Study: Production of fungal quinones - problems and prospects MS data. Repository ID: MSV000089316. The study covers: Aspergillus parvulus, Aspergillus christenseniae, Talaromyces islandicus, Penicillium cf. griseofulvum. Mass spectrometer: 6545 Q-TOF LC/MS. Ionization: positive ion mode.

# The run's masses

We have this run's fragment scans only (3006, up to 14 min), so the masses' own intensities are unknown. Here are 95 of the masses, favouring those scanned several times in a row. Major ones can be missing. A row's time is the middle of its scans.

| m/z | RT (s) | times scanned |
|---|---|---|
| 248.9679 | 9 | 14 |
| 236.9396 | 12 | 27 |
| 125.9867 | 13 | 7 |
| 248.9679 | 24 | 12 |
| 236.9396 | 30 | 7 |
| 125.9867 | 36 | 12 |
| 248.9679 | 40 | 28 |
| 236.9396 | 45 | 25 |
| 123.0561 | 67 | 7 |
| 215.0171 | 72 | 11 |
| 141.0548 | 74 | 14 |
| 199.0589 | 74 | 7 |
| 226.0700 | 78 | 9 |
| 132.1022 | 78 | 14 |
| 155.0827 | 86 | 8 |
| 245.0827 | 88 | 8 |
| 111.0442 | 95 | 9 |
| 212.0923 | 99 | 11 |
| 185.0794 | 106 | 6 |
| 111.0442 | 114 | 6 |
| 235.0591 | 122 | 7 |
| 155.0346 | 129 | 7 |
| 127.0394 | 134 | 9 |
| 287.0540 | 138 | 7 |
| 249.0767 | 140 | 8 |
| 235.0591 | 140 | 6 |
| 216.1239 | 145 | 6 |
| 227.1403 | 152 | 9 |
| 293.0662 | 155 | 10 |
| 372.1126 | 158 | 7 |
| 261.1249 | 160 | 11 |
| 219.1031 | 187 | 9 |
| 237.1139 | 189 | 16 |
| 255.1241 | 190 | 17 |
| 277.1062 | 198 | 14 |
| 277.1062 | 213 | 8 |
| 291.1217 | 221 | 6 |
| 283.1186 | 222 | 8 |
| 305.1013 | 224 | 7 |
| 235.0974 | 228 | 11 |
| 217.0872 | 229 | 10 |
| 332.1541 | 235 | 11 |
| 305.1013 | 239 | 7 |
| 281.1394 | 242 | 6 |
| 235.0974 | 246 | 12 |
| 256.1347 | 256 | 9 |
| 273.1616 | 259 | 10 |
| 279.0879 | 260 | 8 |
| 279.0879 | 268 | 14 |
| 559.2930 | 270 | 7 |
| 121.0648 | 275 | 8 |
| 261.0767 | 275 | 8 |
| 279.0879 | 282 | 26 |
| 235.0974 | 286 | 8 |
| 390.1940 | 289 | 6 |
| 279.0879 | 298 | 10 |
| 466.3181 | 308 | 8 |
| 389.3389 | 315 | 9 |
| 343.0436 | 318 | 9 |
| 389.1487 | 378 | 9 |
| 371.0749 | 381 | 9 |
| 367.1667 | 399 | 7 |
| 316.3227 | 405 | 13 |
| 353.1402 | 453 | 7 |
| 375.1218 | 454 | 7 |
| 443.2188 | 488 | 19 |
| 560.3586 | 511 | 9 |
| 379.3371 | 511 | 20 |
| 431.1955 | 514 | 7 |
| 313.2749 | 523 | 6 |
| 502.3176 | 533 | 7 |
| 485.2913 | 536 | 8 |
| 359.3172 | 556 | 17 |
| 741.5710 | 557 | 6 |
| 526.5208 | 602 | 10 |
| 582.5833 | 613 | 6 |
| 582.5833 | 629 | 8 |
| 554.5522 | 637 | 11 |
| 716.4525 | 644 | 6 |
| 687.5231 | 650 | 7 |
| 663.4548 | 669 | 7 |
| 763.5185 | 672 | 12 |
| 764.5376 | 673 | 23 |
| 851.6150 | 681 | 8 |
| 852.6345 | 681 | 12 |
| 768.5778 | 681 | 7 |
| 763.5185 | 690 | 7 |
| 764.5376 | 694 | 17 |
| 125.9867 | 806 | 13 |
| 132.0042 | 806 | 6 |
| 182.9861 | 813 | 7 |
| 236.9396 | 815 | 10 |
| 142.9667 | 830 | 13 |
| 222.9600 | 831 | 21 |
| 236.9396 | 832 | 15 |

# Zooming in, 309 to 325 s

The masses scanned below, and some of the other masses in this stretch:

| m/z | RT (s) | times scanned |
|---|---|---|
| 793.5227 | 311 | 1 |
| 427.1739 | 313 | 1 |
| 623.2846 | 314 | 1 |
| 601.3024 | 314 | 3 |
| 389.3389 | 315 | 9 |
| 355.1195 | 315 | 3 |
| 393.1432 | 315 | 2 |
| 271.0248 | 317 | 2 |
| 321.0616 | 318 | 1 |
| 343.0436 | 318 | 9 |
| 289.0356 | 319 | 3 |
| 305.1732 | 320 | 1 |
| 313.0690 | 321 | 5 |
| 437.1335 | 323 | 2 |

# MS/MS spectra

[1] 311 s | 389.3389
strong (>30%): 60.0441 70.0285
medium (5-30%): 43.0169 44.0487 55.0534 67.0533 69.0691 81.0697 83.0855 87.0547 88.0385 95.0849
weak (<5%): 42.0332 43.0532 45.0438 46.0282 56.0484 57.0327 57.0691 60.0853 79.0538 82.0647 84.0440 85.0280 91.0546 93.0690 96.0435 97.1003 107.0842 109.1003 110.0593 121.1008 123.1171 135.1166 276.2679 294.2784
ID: C21H45N2O4+; most likely C21H44N2O4 as [M+H]+. No structure assigned. (p = 0.94).
Peak assignments: 43.0169: C2H3O+ | 44.0487: C2H6N+ | 46.0282: CH4NO+ | 55.0534: C4H7+ | 56.0484: C3H6N+ | 57.0691: C4H9+ | 60.0441: C2H6NO+ | 67.0533: C5H7+ | 69.0691: C5H9+ | 70.0285: C3H4NO+ | 79.0538: C6H7+ | 81.0697: C6H9+ | 83.0855: C6H11+ | 84.0440: C4H6NO+ | 87.0547: C3H7N2O+ | 88.0385: C3H6NO2+ | 95.0849: C7H11+ | 109.1003: C8H13+

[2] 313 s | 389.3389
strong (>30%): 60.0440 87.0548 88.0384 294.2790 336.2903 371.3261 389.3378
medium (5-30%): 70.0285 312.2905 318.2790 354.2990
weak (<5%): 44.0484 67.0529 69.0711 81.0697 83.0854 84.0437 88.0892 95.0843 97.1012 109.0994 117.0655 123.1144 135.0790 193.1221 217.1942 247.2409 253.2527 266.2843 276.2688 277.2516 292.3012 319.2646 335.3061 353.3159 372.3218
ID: Ion formula C21H45N2O4+; adduct and structure open. (p = 0.92).
Peak assignments: 44.0484: C2H6N+ | 60.0440: C2H6NO+ | 70.0285: C3H4NO+ | 87.0548: C3H7N2O+ | 88.0384: C3H6NO2+ | 95.0843: C7H11+ | 276.2688: C19H34N+ | 294.2790: C19H36NO+ | 312.2905: C19H38NO2+ (C2H7NO2 lost) | 318.2790: C21H36NO+ | 336.2903: C21H38NO2+ (2 H2O + NH3 lost) | 353.3159: C21H41N2O2+ (2 H2O lost) | 354.2990: C21H40NO3+ (H2O + NH3 lost) | 371.3261: C21H43N2O3+ (H2O lost) | 389.3378: precursor

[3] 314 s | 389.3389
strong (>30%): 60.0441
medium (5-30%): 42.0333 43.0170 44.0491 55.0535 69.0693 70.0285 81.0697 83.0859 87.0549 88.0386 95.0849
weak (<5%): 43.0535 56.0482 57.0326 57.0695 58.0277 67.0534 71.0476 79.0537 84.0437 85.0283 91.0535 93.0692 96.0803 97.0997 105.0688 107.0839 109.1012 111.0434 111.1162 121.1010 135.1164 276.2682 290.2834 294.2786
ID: C21H45N2O4+; most likely C21H44N2O4 as [M+H]+. No structure assigned. (p = 0.94).
Peak assignments: 42.0333: C2H4N+ | 43.0170: C2H3O+ | 44.0491: C2H6N+ | 55.0535: C4H7+ | 60.0441: C2H6NO+ | 67.0534: C5H7+ | 69.0693: C5H9+ | 70.0285: C3H4NO+ | 81.0697: C6H9+ | 83.0859: C6H11+ | 87.0549: C3H7N2O+ | 88.0386: C3H6NO2+ | 95.0849: C7H11+ | 109.1012: C8H13+

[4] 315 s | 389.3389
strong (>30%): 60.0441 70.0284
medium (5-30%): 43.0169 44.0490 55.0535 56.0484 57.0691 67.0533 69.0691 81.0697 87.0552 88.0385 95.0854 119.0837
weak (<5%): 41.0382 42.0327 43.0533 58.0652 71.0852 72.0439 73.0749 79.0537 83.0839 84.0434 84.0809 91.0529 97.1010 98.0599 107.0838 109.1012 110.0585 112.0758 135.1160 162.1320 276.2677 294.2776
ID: C21H45N2O4+; most likely C21H44N2O4 as [M+H]+. No structure assigned. (p = 0.93).
Peak assignments: 42.0327: C2H4N+ | 43.0169: C2H3O+ | 43.0533: C3H7+ | 44.0490: C2H6N+ | 55.0535: C4H7+ | 56.0484: C3H6N+ | 57.0691: C4H9+ | 60.0441: C2H6NO+ | 67.0533: C5H7+ | 69.0691: C5H9+ | 70.0284: C3H4NO+ | 71.0852: C5H11+ | 81.0697: C6H9+ | 87.0552: C3H7N2O+ | 88.0385: C3H6NO2+ | 95.0854: C7H11+ | 294.2776: C19H36NO+

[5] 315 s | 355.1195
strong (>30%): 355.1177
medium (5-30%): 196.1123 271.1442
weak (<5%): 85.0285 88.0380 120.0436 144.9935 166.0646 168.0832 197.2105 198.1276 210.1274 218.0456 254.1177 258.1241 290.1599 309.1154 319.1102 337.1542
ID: Low-mass fragments fit 88.0380 C3H6NO2+. Candidate ion formulas, none certain: C17H21N2NaO3P+ 0.16; C18H21ClN2NaO2+ 0.12.

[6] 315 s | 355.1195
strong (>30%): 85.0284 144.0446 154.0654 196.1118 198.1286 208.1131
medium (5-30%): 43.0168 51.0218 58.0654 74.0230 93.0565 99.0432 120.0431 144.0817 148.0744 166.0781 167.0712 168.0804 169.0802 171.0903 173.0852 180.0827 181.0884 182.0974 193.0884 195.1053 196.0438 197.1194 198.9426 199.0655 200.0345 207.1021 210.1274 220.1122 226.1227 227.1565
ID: Low-mass fragments fit 85.0284 C4H5O2+, 74.0230 C2H4NO2+, 58.0654 C3H8N+, 43.0168 C2H3O+.

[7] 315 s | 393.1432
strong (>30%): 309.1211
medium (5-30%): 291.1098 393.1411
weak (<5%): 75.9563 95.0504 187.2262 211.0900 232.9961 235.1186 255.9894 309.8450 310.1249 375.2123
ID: Best ion formula, uncertain: C20H22N2NaO5+. (p = 0.69). Likely class: Isoindoles and derivatives. A better scan would help confirm this.
Ranked candidates for C20H22N2O5 [M+Na]+: Speradine D, CC(=O)CC(=O)N1C(=O)C2C(Cc3cccc4c3C2(O)C(=O)N4C)C1(C)C: 29% | other: 71%

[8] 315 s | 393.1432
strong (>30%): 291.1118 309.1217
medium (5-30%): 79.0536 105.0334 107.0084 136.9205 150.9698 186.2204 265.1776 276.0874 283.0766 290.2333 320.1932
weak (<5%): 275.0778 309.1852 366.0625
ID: Best ion formula, uncertain: C20H22N2NaO5+. (p = 0.70).
Peak assignments: 79.0536: C6H7+ | 105.0334: C7H5O+ | 276.0874: C14H14NO5+ | 291.1118: C18H15N2O2+
Ranked candidates for C20H22N2O5 [M+Na]+: Speradine D, CC(=O)CC(=O)N1C(=O)C2C(Cc3cccc4c3C2(O)C(=O)N4C)C1(C)C: 46% | other: 54%

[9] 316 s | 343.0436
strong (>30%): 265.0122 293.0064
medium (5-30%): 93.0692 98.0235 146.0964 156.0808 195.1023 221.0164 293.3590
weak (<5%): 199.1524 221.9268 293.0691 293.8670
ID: C15H12NaO8+; most likely C15H12O8 as [M+Na]+. No structure assigned. A better scan would help confirm this. (p = 0.92).
Peak assignments: 93.0692: C7H9+

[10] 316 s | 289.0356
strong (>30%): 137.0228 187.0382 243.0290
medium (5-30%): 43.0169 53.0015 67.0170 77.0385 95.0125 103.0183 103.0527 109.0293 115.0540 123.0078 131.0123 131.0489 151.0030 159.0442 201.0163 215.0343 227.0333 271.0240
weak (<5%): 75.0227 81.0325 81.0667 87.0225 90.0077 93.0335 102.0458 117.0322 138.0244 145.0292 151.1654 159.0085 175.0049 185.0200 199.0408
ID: Ion formula C14H9O7+; adduct and structure open. (p = 1.00).
Peak assignments: 43.0169: C2H3O+ | 53.0015: C3HO+ | 67.0170: C4H3O+ | 77.0385: C6H5+ | 95.0125: C5H3O2+ | 137.0228: C7H5O3+ | 159.0442: C10H7O2+ | 187.0382: C11H7O3+ | 215.0343: C12H7O4+ (C2H2O3 lost) | 227.0333: C13H7O4+ (CH2O3 lost) | 243.0290: C13H7O5+ (CH2O2 lost)

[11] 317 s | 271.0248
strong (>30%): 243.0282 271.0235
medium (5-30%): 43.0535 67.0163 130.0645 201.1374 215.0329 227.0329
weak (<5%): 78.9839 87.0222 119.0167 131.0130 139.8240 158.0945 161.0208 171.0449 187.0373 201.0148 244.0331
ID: Best ion formula, uncertain: C14H7O6+. (p = 0.78).
Peak assignments: 187.0373: C11H7O3+ (C3O3 lost) | 215.0329: C12H7O4+ (C2O2 lost) | 227.0329: C13H7O4+ (CO2 lost) | 243.0282: C13H7O5+ (CO lost) | 271.0235: precursor

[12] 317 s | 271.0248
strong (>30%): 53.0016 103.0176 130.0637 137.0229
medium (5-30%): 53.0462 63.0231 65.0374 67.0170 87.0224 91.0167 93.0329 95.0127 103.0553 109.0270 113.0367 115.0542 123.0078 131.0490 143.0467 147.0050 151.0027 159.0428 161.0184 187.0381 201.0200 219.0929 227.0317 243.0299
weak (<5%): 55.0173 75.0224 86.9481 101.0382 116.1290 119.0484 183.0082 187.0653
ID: Best ion formula, uncertain: C14H7O6+.

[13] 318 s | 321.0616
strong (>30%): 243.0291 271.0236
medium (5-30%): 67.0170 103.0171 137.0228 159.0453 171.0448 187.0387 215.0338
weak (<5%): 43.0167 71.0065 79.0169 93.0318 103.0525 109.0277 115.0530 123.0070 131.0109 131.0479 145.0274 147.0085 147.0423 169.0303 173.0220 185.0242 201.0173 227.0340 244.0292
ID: Elutes with scan 9, and the two masses fit one molecule, C15H12O8, as [M+Na]+ there and [M+H]+ here. The ion is then C15H13O8+.
Peak assignments: 67.0170: C4H3O+ | 137.0228: C7H5O3+ | 187.0387: C11H7O3+ | 215.0338: C12H7O4+ | 227.0340: C13H7O4+ (C2H6O4 lost) | 243.0291: C13H7O5+ (C2H6O3 lost)

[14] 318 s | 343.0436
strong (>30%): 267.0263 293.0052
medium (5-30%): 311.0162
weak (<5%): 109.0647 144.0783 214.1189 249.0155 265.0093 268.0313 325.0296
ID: C15H12NaO8+; most likely C15H12O8 as [M+Na]+. No structure assigned. (p = 0.78).
Peak assignments: 311.0162: C14H8NaO7+ (CH4O lost)

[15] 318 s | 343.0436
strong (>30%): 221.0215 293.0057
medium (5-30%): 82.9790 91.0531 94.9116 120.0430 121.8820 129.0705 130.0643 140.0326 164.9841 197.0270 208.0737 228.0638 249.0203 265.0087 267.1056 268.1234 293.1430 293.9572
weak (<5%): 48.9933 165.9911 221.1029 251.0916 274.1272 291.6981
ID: C15H12NaO8+; most likely C15H12O8 as [M+Na]+. No structure assigned. A better scan would help confirm this. (p = 0.92).
Peak assignments: 91.0531: C7H7+

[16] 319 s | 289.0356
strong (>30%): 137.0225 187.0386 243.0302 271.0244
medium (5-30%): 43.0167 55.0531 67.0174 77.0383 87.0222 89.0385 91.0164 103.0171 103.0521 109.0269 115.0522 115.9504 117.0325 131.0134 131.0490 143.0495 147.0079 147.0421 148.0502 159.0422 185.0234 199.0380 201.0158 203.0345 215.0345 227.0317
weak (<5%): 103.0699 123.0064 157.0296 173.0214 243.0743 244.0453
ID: C14H9O7+; most likely C14H8O7 as [M+H]+. No structure assigned. (p = 0.96).
Peak assignments: 43.0167: C2H3O+ | 67.0174: C4H3O+ | 77.0383: C6H5+ | 89.0385: C7H5+ | 117.0325: C8H5O+ | 137.0225: C7H5O3+ | 143.0495: C10H7O+ | 187.0386: C11H7O3+ | 199.0380: C12H7O3+ (C2H2O4 lost) | 203.0345: C11H7O4+ (C3H2O3 lost) | 227.0317: C13H7O4+ (CH2O3 lost)
Ranked candidates for C14H8O7 [M+H]+: Cc1cc(=O)c2c(O)c3c(=O)oc(C(=O)O)cc3cc2o1 (in silico): 10% | O=C(O)c1c(O)c(O)cc2oc3cccc(O)c3c(=O)c12 (in silico): 3% | other: 87%

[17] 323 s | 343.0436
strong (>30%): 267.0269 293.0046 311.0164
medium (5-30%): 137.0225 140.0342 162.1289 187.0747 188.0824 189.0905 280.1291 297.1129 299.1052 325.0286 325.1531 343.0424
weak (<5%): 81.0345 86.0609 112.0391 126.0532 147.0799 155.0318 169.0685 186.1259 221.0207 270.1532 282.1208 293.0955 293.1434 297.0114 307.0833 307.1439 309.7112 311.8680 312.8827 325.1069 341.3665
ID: C15H12NaO8+; most likely C15H12O8 as [M+Na]+. No structure assigned. (p = 0.90).
Peak assignments: 137.0225: C7H5O3+ | 187.0747: C12H11O2+ | 188.0824: C12H12O2+• | 311.0164: C14H8NaO7+ (CH4O lost) | 325.0286: C15H10NaO7+ (H2O lost) | 343.0424: precursor

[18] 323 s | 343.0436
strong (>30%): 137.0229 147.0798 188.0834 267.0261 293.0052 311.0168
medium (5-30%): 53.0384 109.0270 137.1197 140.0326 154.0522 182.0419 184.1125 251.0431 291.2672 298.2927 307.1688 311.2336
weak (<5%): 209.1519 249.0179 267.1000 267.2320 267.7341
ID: Best ion formula, uncertain: C15H12NaO8+. (p = 0.74).
Peak assignments: 53.0384: C4H5+ | 109.0270: C6H5O2+ | 137.0229: C7H5O3+ | 188.0834: C12H12O2+• | 311.0168: C14H8NaO7+ (CH4O lost)
Ranked candidates for C15H12O8 [M+Na]+: COC1OC(C)=Cc2oc3cc(O)c(O)c(C(=O)O)c3c(=O)c21: 10% | other: 90%

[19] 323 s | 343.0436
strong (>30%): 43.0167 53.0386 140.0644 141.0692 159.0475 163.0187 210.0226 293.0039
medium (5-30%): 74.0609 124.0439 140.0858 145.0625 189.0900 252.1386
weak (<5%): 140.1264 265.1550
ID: Ion formula C15H12NaO8+; adduct and structure open. A better scan would help confirm this.

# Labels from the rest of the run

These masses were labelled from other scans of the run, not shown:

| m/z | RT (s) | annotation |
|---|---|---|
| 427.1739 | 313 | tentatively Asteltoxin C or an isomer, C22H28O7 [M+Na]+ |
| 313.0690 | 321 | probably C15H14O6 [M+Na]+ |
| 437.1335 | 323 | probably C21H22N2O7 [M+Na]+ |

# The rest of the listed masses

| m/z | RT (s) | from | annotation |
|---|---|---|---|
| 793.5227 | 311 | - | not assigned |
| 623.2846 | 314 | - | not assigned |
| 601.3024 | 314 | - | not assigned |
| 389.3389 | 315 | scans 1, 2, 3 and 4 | probably C21H44N2O4 [M+H]+ |
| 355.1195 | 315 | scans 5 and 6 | not assigned |
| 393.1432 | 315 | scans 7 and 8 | tentatively C20H22N2NaO5+ |
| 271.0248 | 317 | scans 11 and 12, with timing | probably [M+H-H2O]+ of the molecule that gives 289.0356 (C14H8O7) |
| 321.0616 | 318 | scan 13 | probably C15H12O8 [M+H]+ |
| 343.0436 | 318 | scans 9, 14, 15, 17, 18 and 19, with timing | probably [M+Na]+ of the molecule that gives 321.0616 (C15H12O8) |
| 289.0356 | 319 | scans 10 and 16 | probably C14H8O7 [M+H]+ |
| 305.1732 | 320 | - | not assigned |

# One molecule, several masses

- At 318 s, 2 masses probably come from one molecule, C15H12O8: 321.0616 [M+H]+ and 343.0436 [M+Na]+.
- At 319 s, 2 masses probably come from one molecule, C14H8O7: 289.0356 [M+H]+ and 271.0248 [M+H-H2O]+.